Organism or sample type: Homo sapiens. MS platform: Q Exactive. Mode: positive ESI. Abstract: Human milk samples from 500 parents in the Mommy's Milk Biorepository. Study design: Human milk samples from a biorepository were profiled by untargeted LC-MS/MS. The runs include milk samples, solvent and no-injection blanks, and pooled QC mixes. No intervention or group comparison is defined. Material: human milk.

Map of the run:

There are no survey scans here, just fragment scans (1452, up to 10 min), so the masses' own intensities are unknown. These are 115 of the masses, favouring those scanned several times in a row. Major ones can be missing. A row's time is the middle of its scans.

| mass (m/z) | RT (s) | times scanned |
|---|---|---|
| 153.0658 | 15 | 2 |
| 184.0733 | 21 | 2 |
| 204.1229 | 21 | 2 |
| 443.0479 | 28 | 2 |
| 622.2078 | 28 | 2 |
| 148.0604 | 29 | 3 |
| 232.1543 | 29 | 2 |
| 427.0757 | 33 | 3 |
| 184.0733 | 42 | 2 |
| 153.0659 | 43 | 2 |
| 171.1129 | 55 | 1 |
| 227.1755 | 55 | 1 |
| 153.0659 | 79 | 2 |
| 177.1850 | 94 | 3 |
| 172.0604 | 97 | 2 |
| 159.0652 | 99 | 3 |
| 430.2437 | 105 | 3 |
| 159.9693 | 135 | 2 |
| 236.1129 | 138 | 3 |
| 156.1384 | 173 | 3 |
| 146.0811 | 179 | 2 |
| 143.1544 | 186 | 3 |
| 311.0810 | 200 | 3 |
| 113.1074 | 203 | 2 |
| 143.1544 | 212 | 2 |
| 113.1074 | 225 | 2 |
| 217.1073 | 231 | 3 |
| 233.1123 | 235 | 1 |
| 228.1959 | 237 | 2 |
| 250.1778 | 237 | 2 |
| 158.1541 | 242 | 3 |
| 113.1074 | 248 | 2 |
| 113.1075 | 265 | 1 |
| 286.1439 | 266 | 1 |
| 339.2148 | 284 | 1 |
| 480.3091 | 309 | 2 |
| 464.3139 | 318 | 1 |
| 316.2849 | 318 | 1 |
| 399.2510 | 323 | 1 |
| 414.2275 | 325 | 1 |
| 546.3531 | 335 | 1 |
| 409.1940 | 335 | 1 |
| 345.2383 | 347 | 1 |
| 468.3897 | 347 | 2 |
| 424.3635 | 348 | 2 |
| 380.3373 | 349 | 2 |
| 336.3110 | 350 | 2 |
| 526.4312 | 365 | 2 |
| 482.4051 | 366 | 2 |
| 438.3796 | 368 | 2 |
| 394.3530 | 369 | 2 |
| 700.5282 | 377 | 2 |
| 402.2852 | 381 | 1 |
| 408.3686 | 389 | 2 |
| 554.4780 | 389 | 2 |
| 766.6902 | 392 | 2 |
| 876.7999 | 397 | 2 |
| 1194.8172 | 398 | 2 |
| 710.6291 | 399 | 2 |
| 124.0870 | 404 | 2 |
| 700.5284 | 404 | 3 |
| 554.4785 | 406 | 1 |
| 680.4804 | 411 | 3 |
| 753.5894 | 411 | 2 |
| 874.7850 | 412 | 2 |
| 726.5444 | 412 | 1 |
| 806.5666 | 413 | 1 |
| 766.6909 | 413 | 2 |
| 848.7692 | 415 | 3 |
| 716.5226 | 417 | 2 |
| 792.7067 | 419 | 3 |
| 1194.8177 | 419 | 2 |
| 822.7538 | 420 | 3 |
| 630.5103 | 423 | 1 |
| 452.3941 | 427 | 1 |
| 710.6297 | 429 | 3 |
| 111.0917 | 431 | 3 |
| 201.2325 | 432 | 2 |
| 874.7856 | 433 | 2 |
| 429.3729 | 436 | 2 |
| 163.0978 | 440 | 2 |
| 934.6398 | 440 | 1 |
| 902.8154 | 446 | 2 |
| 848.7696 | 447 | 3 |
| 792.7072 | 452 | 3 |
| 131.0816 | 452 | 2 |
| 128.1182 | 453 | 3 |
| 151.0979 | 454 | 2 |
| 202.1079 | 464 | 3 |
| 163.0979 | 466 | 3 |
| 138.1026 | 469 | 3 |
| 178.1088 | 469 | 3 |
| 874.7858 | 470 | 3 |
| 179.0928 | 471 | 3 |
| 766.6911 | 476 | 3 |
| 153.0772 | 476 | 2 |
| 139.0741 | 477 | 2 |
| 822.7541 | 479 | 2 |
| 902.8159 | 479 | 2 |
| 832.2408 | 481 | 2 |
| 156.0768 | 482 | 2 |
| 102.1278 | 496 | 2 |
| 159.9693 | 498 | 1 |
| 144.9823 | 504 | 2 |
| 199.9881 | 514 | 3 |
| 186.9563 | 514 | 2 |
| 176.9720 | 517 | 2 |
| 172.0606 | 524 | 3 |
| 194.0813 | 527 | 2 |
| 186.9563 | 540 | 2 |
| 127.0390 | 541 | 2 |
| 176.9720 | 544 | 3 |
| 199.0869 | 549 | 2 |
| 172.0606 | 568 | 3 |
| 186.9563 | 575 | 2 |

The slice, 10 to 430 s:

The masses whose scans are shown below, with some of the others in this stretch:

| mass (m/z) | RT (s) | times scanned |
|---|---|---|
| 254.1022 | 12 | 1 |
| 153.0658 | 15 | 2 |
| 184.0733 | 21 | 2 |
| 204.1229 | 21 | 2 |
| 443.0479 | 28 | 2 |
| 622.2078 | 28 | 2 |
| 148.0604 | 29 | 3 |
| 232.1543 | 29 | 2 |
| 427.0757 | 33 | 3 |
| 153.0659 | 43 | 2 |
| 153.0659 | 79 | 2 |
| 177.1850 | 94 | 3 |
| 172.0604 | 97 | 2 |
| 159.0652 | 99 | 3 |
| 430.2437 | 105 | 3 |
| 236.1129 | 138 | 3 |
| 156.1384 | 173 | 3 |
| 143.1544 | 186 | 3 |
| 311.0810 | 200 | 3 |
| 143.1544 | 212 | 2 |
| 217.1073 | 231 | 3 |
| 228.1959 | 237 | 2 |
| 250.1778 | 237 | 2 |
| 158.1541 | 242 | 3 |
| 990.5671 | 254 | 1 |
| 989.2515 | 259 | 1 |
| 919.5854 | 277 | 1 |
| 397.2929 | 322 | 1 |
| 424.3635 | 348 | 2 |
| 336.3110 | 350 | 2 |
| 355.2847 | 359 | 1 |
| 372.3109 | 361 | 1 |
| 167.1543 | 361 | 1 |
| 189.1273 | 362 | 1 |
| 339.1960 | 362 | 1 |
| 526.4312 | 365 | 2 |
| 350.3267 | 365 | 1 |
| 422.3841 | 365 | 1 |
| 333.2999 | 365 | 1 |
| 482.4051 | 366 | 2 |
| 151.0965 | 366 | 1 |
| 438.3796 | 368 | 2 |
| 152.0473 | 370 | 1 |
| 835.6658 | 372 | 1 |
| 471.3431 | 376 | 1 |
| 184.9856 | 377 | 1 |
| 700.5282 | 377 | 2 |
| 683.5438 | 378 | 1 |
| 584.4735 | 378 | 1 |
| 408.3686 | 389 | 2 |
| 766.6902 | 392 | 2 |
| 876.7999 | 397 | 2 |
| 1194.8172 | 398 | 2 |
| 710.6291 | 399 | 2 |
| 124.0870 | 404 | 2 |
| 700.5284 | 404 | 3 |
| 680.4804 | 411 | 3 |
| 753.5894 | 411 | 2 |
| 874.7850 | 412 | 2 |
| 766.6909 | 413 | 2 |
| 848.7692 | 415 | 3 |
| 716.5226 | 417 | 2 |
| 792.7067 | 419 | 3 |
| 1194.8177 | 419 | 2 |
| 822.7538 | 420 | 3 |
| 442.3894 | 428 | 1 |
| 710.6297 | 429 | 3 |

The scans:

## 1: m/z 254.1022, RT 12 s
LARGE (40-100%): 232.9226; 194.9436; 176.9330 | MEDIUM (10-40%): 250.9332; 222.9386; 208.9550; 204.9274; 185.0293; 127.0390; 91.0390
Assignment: Tentative composition C12H16NO5+. The call may need more than this one scan. Much of the strong signal is not assigned to this ion.

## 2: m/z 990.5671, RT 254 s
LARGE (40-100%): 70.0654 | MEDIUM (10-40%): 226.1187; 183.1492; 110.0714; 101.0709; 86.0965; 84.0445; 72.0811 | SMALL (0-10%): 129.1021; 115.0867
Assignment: By mass alone: 129.1021 C6H13N2O+, 115.0867 C5H11N2O+, 110.0714 C5H8N3+, 101.0709 C4H9N2O+, 86.0965 C5H12N+, 84.0445 C4H6NO+, 72.0811 C4H10N+, 70.0654 C4H8N+. Possible markers: 86.0965 (leucine or isoleucine immonium), 84.0445 (glutamate or glutamine fragment), 70.0654 (proline immonium). No formula scored well. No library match.

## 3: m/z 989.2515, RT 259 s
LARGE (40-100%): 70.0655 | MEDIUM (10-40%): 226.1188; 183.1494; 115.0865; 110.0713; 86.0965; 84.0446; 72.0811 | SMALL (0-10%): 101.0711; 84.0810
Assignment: By mass alone: 115.0865 C5H11N2O+, 110.0713 C5H8N3+, 101.0711 C4H9N2O+, 86.0965 C5H12N+, 84.0810 C5H10N+, 84.0446 C4H6NO+, 72.0811 C4H10N+, 70.0655 C4H8N+. Possible markers: 110.0713 (histidine immonium), 86.0965 (leucine or isoleucine immonium), 84.0446 (glutamate or glutamine fragment). No formula scored well. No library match.

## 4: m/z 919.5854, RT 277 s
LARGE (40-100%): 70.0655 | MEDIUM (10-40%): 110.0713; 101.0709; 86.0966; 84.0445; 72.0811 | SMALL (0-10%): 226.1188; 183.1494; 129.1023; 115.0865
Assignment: By mass alone: 129.1023 C6H13N2O+, 115.0865 C5H11N2O+, 110.0713 C5H8N3+, 101.0709 C4H9N2O+, 86.0966 C5H12N+, 84.0445 C4H6NO+, 72.0811 C4H10N+, 70.0655 C4H8N+. Possible markers: 86.0966 (leucine or isoleucine immonium), 84.0445 (glutamate or glutamine fragment), 70.0655 (proline immonium). No formula scored well. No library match.

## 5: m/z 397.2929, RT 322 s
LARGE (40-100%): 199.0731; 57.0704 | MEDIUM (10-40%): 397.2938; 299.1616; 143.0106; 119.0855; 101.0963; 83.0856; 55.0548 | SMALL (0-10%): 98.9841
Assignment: By mass alone: 119.0855 C9H11+, 101.0963 C6H13O+, 83.0856 C6H11+, 57.0704 C4H9+. No formula scored well. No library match.

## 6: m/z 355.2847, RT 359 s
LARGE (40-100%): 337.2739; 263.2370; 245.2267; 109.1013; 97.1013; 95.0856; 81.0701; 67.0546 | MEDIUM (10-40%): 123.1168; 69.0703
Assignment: C21H39O4+; most likely C21H38O4 as [M+H]+. No structure assigned.
Peaks: 337.2739 C21H37O3+ (H2O lost) | 263.2370 C18H31O+ (C3H8O3 lost) | 245.2267 C18H29+ | 123.1168 C9H15+ | 109.1013 C8H13+ | 97.1013 C7H13+ | 95.0856 C7H11+ | 81.0701 C6H9+ | 69.0703 C5H9+ | 67.0546 C5H7+

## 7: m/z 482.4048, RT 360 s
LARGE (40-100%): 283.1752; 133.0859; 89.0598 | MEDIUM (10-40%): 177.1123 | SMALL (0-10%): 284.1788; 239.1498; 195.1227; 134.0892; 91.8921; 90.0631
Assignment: C25H56NO7+; most likely C25H52O7 as [M+NH4]+. No structure assigned. Likely class: Organooxygen compounds.
Peaks: 283.1752 C12H27O7+
Ranked candidates for C25H52O7 [M+NH4]+: 27% CCCCCCCCCCCCCOCCOCCOCCOCCOCCOCCO | 8% CCCCCCCCCCCC(C)OCCOCCOCCOCCOCCOCCO (in silico) | 65% other

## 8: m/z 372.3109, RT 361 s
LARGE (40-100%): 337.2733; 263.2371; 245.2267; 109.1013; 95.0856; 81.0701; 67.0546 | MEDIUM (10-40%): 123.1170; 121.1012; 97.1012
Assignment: Appears at about the same time as scan 6, and together they fit one molecule, C21H38O4, as [M+H]+ there and [M+NH4]+ here. C21H38O4, [M+NH4]+: MG 18:2 or an isomer (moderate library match). (monoacylglycerol).
Peaks: 337.2733 C21H37O3+ (H2O + NH3 lost) | 263.2371 C18H31O+ | 245.2267 C18H29+ | 123.1170 C9H15+ | 121.1012 C9H13+ | 109.1013 C8H13+ | 97.1012 C7H13+ | 95.0856 C7H11+ | 81.0701 C6H9+

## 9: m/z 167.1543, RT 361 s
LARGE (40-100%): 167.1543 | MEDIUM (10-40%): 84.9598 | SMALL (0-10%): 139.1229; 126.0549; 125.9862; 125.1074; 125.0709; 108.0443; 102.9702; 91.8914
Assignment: Tentative composition C10H19N2+. Possibly formed in the source.

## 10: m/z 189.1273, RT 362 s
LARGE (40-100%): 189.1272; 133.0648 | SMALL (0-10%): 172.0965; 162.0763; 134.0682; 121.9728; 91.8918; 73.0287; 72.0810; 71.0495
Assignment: Tentative composition C13H17O+.
Peaks: 189.1272 C13H17O+ precursor | 133.0648 C9H9O+ (C4H8 lost) | 71.0495 C4H7O+

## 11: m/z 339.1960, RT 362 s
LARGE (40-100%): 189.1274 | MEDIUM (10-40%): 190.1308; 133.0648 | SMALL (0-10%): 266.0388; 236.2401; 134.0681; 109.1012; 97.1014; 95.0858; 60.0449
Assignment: Tentative composition C22H27O3+.
Peaks: 189.1274 C13H17O+ | 133.0648 C9H9O+

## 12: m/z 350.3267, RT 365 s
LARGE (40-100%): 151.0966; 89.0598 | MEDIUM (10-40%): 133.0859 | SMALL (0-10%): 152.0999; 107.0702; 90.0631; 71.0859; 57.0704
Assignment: Tentatively 2-[2-(2-tridecoxyethoxy)ethoxy]ethanol, CCCCCCCCCCCCCOCCOCCOCCO or a related isomer (C19H40O4, [M+NH4]+). Likely class: Organooxygen compounds.
Peaks: 151.0966 C6H15O4+ | 107.0702 C4H11O3+

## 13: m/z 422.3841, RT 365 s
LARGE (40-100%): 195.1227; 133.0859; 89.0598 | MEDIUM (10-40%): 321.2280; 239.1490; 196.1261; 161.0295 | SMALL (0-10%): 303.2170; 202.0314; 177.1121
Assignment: C23H52NO5+; most likely C23H48O5 as [M+NH4]+. No structure assigned.
Peaks: 195.1227 C8H19O5+
Ranked candidates for C23H48O5 [M+NH4]+: 48% 2-[2-[2-(2-pentadecoxyethoxy)ethoxy]ethoxy]ethanol, CCCCCCCCCCCCCCCOCCOCCOCCOCCO | 52% other

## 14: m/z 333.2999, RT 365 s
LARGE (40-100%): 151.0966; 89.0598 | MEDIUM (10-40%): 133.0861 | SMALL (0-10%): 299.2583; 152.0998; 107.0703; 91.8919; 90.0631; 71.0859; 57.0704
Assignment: Elutes with scan 12, and together they fit one molecule, C19H40O4, as [M+NH4]+ there and [M+H]+ here. Tentatively 2-[2-(2-tridecoxyethoxy)ethoxy]ethanol, CCCCCCCCCCCCCOCCOCCOCCO or a related isomer (C19H40O4, [M+H]+). Likely class: Organooxygen compounds.
Peaks: 151.0966 C6H15O4+ | 57.0704 C4H9+

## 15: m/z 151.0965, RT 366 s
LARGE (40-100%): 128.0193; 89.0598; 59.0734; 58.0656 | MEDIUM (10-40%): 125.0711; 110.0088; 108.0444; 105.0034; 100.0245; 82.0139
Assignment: Tentative composition C6H15O4+. Much of the strong signal is not assigned to this ion.

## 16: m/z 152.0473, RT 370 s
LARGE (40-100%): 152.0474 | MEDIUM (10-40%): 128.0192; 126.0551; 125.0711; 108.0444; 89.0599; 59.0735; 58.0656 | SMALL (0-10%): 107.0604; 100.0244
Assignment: The ion is C6H11KNO+. Another ion of the same compound would help confirm this.

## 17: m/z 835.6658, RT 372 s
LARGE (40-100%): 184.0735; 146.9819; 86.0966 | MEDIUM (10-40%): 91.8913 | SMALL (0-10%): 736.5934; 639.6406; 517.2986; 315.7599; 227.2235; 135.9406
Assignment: Tentative composition C47H93N2NaO6P+.
Peaks: 146.9819 C2H5NaO4P+ | 86.0966 C5H12N+

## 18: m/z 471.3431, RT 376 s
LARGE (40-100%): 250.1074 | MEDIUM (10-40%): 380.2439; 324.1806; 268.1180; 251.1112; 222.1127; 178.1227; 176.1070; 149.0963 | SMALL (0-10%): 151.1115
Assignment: By mass alone: 151.1115 C10H15O+, 149.0963 C10H13O+. Tentative formulas, best first: C25H47N2O6+, score 0.18. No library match.

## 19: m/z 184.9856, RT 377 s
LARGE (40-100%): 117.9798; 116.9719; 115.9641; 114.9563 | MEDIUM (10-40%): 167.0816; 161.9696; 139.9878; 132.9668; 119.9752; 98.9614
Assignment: Reads as inorganic or metal-containing ion. A better scan would help confirm this.

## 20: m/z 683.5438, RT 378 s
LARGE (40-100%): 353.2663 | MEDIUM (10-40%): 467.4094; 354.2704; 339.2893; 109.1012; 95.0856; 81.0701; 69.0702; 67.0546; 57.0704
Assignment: The ion is C38H76NaO8+. A better scan would help confirm this.
Peaks: 467.4094 C29H55O4+ | 353.2663 C19H38NaO4+ | 339.2893 C21H39O3+ | 109.1012 C8H13+ | 95.0856 C7H11+ | 81.0701 C6H9+ | 69.0702 C5H9+ | 67.0546 C5H7+ | 57.0704 C4H9+

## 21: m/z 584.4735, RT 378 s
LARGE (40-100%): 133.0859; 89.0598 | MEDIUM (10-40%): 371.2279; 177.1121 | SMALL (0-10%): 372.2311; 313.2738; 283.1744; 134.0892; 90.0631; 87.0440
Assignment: Tentatively CCCCCCCCCCCCCCOCCOCCOCCOCCOCCOCCOCCOCCO or a related isomer (C30H62O9, [M+NH4]+). Likely class: Organooxygen compounds.
Peaks: 371.2279 C16H35O9+ | 283.1744 C12H27O7+ | 177.1121 C8H17O4+ | 133.0859 C6H13O3+ | 89.0598 C4H9O2+

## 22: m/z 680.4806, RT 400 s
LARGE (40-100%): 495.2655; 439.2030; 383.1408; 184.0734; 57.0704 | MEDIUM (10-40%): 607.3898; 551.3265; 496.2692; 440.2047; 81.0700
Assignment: Tentative composition C42H67NO4P+.
Peaks: 607.3898 C38H56O4P+ (C4H11N lost) | 495.2655 C30H40O4P+ | 439.2030 C26H32O4P+ | 383.1408 C22H24O4P+ | 184.0734 C5H15NO4P+ | 81.0700 C6H9+ | 57.0704 C4H9+

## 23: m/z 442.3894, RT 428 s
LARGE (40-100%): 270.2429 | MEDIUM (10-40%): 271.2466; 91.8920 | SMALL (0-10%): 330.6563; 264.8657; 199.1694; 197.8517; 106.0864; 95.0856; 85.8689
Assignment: By mass alone: 106.0864 C4H12NO2+, 95.0856 C7H11+. Tentative formulas, best first: C26H52NO4+, score 0.43. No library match.

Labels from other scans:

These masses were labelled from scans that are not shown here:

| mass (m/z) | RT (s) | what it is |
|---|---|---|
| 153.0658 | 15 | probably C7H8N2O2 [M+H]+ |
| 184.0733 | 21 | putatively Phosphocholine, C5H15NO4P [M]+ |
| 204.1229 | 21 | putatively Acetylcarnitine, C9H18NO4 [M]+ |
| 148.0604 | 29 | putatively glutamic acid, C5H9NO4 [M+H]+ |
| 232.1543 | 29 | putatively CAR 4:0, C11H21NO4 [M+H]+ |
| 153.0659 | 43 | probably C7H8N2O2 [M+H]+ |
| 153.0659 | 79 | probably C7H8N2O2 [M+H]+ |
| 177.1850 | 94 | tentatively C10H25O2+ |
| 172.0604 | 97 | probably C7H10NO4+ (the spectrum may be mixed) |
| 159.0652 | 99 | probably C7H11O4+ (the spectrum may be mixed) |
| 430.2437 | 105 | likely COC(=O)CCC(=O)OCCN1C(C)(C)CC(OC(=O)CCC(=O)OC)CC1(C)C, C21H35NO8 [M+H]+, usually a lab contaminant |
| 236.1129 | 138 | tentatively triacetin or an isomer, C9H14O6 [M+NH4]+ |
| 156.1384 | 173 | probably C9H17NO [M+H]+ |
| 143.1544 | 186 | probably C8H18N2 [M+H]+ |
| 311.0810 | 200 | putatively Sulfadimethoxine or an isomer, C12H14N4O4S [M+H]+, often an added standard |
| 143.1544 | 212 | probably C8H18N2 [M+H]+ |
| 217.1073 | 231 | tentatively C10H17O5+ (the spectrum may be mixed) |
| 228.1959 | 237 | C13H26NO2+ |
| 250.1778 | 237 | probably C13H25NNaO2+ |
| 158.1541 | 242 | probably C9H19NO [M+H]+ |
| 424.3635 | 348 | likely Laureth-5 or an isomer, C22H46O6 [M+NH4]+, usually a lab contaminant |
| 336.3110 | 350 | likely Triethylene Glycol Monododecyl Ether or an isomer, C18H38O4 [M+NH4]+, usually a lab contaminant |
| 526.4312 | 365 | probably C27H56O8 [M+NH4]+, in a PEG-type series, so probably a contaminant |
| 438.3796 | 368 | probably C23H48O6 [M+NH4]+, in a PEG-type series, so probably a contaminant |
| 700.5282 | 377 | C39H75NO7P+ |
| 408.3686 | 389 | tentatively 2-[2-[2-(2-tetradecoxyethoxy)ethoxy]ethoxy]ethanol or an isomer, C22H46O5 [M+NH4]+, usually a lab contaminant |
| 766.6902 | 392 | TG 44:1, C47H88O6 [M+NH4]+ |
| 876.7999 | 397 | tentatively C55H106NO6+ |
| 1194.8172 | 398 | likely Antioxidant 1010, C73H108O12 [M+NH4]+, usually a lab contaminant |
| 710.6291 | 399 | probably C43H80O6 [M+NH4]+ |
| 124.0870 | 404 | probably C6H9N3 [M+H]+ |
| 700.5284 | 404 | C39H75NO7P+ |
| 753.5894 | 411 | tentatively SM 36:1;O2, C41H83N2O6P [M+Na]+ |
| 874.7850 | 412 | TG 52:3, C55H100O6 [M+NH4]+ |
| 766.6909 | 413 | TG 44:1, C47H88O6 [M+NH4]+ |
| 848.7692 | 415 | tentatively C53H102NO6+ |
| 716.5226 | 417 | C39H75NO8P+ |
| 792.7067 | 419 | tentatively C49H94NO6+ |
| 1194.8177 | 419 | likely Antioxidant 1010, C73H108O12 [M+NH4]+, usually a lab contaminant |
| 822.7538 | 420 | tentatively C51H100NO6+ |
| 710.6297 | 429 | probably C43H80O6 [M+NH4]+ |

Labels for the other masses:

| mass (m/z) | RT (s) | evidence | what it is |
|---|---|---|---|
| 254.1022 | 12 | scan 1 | tentatively C12H16NO5+ (the spectrum may be mixed) |
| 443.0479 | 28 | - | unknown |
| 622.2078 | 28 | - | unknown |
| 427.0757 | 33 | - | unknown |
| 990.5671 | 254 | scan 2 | unknown |
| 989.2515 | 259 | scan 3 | unknown |
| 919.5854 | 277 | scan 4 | unknown |
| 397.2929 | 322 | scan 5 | unknown |
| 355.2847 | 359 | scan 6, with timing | probably [M+H]+ of the molecule that gives 372.3109 (tentatively MG 18:2 or an isomer) |
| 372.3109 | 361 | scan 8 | tentatively MG 18:2 or an isomer, C21H38O4 [M+NH4]+ |
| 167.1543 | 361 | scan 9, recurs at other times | tentatively C10H19N2+ (perhaps background, or a peak's tail) |
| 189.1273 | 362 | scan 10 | tentatively C13H17O+ |
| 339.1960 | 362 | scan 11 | tentatively C22H27O3+ |
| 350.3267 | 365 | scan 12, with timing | probably [M+NH4]+ of the molecule that gives 333.2999 (tentatively 2-[2-(2-tridecoxyethoxy)ethoxy]ethanol or an isomer), usually a lab contaminant |
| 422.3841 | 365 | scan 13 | probably C23H48O5 [M+NH4]+ |
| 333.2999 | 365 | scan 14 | tentatively 2-[2-(2-tridecoxyethoxy)ethoxy]ethanol or an isomer, C19H40O4 [M+H]+, usually a lab contaminant |
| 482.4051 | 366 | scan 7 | probably C25H52O7 [M+NH4]+, in a PEG-type series, so probably a contaminant |
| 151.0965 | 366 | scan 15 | tentatively C6H15O4+ (the spectrum may be mixed) |
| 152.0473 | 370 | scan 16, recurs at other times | probably C6H11KNO+ (perhaps background, or a peak's tail) |
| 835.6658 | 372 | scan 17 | tentatively C47H93N2NaO6P+ |
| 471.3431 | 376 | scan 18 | unknown |
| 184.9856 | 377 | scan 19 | probably an inorganic or metal-containing ion |
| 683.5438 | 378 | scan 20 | probably C38H76NaO8+ |
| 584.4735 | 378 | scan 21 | tentatively CCCCCCCCCCCCCCOCCOCCOCCOCCOCCOCCOCCOCCO or an isomer, C30H62O9 [M+NH4]+, usually a lab contaminant |
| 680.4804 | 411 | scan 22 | tentatively C42H67NO4P+ |
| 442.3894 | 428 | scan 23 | unknown |

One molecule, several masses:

- At 361 s, 2 masses probably come from one molecule, tentatively MG 18:2 or an isomer (C21H38O4): 372.3109 [M+NH4]+ and 355.2847 [M+H]+.
- At 365 s, 2 masses probably come from one molecule, tentatively 2-[2-(2-tridecoxyethoxy)ethoxy]ethanol or an isomer (C19H40O4), usually a lab contaminant: 333.2999 [M+H]+ and 350.3267 [M+NH4]+.